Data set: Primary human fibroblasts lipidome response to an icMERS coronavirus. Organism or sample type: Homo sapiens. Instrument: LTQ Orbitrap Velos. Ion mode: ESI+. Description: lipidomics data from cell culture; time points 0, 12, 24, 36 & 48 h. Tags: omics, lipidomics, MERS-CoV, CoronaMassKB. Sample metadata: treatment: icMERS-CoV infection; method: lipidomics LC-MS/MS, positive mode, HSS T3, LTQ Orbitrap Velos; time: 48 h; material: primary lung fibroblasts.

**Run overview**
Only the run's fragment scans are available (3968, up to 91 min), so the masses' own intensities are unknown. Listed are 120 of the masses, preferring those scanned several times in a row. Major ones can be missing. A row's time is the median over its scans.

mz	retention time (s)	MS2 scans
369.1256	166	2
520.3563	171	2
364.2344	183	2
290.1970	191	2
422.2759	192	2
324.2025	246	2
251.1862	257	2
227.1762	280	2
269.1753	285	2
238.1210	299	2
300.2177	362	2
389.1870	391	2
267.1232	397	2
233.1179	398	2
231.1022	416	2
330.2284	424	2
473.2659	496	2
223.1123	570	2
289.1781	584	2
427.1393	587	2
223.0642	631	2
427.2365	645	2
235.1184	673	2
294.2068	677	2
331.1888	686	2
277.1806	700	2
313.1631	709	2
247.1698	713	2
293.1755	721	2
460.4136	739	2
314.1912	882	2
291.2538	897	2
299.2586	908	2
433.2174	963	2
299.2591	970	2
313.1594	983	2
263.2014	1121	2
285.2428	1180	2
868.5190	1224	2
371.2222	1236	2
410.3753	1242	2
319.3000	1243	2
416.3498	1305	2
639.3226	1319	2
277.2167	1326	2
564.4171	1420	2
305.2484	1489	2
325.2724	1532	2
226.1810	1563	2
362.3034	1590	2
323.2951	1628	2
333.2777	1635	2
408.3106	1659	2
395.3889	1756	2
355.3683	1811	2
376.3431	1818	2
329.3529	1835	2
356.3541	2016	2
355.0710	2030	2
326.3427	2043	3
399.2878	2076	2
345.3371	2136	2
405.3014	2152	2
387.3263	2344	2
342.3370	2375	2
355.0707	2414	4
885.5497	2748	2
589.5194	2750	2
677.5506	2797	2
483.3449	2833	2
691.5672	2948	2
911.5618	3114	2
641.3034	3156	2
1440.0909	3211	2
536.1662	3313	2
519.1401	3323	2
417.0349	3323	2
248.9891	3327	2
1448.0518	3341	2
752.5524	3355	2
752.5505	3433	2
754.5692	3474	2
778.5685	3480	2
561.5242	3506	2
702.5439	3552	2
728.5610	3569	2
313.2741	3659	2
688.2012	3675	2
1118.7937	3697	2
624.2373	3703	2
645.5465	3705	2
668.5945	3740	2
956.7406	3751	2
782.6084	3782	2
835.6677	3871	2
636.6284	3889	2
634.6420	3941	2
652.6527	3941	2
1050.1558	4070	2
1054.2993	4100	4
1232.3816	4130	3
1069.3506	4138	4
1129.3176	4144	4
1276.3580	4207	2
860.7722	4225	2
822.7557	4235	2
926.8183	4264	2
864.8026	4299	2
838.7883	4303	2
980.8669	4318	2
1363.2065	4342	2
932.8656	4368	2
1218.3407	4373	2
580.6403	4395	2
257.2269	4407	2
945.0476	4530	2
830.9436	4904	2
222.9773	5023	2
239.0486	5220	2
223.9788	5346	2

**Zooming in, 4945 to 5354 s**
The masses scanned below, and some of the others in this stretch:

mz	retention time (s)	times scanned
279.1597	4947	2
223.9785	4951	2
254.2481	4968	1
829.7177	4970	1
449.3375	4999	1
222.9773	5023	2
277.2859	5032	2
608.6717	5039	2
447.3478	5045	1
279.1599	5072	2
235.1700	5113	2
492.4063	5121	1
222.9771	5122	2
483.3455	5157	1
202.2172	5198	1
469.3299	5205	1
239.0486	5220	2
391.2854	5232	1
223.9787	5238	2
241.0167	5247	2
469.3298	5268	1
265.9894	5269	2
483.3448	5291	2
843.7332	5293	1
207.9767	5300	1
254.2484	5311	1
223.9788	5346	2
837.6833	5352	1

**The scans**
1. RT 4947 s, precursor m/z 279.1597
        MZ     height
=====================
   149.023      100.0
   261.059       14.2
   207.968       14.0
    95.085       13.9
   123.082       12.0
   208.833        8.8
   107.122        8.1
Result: Likely formula C16H22O4 ([M+H]+, ion C16H23O4+). Likely class: Benzene and substituted derivatives.
Chance of each structure for C16H22O4 [M+H]+:
Dibutyl phthalate, CCCCOC(=O)c1ccccc1C(=O)OCCCC (0.35)
Octyl hydrogen phthalate, CCCCCCCCOC(=O)c1ccccc1C(=O)O (0.04)
Diisobutyl phthalate, CC(C)COC(=O)c1ccccc1C(=O)OCC(C)C (0.04)
other (0.57)
Peak formulas, by exact mass:
149.023 C8H5O3+
95.085 C7H11+

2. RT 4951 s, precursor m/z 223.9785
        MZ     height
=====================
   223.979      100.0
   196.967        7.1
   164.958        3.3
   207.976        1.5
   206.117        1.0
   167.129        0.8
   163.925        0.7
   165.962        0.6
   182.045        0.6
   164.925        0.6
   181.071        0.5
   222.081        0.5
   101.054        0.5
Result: Likely inorganic or metal-containing ion.

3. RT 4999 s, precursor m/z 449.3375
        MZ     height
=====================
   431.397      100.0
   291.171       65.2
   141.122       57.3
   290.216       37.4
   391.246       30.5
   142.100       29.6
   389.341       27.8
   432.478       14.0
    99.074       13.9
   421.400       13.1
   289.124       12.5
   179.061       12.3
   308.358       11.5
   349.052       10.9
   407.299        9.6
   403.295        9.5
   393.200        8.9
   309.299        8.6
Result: Best ion formula, uncertain: C26H45N2O4+. Much of the strong signal is not assigned to this ion.

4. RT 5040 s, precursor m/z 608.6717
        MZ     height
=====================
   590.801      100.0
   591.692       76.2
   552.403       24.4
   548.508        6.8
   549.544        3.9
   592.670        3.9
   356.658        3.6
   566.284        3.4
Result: Likely inorganic or metal-containing ion.

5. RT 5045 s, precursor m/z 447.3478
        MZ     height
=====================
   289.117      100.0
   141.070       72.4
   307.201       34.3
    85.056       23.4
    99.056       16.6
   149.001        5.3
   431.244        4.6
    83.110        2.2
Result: Fragments with one fitting formula: 141.070 C11H9+, 99.056 C4H7N2O+.

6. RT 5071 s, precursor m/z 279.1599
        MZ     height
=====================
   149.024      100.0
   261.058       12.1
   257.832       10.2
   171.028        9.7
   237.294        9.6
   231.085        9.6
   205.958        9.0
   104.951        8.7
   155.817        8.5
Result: Likely formula C16H22O4 ([M+H]+, ion C16H23O4+).
Chance of each structure for C16H22O4 [M+H]+:
Octyl hydrogen phthalate, CCCCCCCCOC(=O)c1ccccc1C(=O)O (0.21)
Diisobutyl phthalate, CC(C)COC(=O)c1ccccc1C(=O)OCC(C)C (0.05)
MEHP, CCCCC(CC)COC(=O)c1ccccc1C(=O)O (0.05)
Dibutyl phthalate, CCCCOC(=O)c1ccccc1C(=O)OCCCC (0.04)
other (0.65)
Peak formulas, by exact mass:
149.024 C8H5O3+

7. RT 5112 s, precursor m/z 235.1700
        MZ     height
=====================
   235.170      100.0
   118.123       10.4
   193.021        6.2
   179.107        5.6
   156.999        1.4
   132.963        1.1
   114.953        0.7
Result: Mass differences fit C4H8 to 179.107.

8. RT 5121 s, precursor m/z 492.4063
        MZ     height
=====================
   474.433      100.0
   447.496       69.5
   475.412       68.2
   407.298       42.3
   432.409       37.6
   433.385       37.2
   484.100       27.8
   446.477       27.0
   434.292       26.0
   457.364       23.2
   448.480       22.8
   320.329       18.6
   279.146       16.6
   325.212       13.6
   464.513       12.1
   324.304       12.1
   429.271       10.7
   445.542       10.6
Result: Best ion formula, uncertain: C30H54NO4+. Much of the strong signal is not assigned to this ion.

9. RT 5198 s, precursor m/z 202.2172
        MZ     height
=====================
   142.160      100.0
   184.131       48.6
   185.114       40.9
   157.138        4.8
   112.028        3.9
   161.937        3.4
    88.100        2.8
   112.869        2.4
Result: Likely formula C12H27NO ([M+H]+, ion C12H28NO+).
Peak formulas, by exact mass:
142.160 C9H20N+ (C3H8O lost)

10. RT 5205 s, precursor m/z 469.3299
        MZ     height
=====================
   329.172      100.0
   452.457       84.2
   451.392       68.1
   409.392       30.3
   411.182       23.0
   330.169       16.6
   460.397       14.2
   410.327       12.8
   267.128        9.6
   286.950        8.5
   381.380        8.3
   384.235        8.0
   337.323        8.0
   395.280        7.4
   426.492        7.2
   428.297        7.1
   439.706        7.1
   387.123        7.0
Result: Best ion formula, uncertain: C28H46NaO4+.

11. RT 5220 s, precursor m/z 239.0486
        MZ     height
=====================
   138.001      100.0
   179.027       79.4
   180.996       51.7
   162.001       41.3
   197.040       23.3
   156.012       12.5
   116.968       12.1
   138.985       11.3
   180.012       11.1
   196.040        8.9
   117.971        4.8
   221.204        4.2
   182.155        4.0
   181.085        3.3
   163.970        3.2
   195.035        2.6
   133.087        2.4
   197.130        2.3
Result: Mass differences fit C2H4O2 to 179.027. Tentative formulas, best first: C10H11N2O3S+ 0.81. The first would be C10H10N2O3S as [M+H]+. Under C10H11N2O3S+: assigned ions: 180.996 C8H5O3S+, 180.012 C8H6NO2S+, 179.027 C8H7N2OS+, 156.012 C6H6NO2S+, 138.001 C6H4NOS+.

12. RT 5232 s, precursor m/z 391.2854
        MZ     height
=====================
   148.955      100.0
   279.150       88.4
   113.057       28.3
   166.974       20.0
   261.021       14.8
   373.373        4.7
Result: Best ion formula, uncertain: C24H39O4+. A better scan would help confirm this. Much of the strong signal is not assigned to this ion.

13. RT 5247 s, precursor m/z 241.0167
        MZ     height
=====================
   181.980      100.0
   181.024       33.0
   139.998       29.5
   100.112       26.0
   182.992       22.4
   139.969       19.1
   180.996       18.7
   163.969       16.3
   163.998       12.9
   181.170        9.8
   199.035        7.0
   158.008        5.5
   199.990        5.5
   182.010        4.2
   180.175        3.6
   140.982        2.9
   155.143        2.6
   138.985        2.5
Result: Reads as calcium adduct ion (CaC4H13N2O5S+).

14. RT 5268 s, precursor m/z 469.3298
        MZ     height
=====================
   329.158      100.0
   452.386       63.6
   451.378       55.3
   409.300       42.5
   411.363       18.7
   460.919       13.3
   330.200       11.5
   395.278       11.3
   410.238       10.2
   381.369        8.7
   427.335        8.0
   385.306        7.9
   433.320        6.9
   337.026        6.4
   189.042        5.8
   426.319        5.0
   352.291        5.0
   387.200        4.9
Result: Best ion formula, uncertain: C28H46NaO4+. This ion alone may not settle the call.

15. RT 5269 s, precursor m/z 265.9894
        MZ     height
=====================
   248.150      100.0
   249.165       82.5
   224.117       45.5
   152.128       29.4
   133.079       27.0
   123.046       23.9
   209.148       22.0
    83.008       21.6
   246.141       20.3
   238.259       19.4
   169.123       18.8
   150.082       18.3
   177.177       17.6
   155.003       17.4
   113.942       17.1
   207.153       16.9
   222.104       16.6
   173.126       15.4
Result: Likely inorganic or metal-containing ion. A better scan would help confirm this.

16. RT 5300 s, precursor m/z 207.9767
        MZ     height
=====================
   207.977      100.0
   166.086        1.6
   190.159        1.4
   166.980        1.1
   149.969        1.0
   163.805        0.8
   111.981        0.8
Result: Likely inorganic or metal-containing ion.

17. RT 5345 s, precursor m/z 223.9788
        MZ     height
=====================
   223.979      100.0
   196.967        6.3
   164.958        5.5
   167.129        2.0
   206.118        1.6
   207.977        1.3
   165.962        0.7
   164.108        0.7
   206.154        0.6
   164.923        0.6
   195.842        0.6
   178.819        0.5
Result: Likely inorganic or metal-containing ion.

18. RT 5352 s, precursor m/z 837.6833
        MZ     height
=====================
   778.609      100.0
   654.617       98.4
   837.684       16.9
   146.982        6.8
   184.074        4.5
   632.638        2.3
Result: Likely the lipid SM 42:1;O2 (C47H95N2O6P, [M+Na]+).
Peak formulas, by exact mass:
837.684 C47H95N2NaO6P+ precursor
778.609 C44H86NNaO6P+ (C3H9N lost)
146.982 C2H5NaO4P+

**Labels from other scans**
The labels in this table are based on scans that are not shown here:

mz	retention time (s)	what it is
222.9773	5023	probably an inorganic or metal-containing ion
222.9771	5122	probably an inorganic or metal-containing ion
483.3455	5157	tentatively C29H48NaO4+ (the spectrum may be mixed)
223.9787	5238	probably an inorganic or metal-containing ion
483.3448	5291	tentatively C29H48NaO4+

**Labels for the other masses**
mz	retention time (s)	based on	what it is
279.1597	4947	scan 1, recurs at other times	probably C16H22O4 [M+H]+ (perhaps background, or a peak's tail)
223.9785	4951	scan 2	probably an inorganic or metal-containing ion
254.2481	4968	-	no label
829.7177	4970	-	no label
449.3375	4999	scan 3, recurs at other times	tentatively C26H45N2O4+ (the spectrum may be mixed) (perhaps background, or a peak's tail)
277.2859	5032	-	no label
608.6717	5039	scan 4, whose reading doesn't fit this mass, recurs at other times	no label (perhaps background, or a peak's tail)
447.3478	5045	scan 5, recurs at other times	no label (perhaps background, or a peak's tail)
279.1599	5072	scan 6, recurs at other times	probably C16H22O4 [M+H]+ (perhaps background, or a peak's tail)
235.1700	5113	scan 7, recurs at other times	no label (perhaps background, or a peak's tail)
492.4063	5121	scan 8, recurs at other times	tentatively C30H54NO4+ (the spectrum may be mixed) (perhaps background, or a peak's tail)
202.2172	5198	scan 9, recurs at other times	probably C12H27NO [M+H]+ (perhaps background, or a peak's tail)
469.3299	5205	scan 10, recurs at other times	tentatively C28H46NaO4+ (perhaps background, or a peak's tail)
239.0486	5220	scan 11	no label
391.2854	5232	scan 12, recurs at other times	tentatively C24H39O4+ (the spectrum may be mixed) (perhaps background, or a peak's tail)
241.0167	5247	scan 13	probably a calcium adduct ion
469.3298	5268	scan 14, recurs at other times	tentatively C28H46NaO4+ (perhaps background, or a peak's tail)
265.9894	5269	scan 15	probably an inorganic or metal-containing ion
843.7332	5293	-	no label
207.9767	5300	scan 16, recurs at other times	probably an inorganic or metal-containing ion (perhaps background, or a peak's tail)
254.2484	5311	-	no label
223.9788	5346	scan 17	probably an inorganic or metal-containing ion
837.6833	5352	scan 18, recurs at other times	likely SM 42:1;O2, C47H95N2O6P [M+Na]+ (perhaps background, or a peak's tail)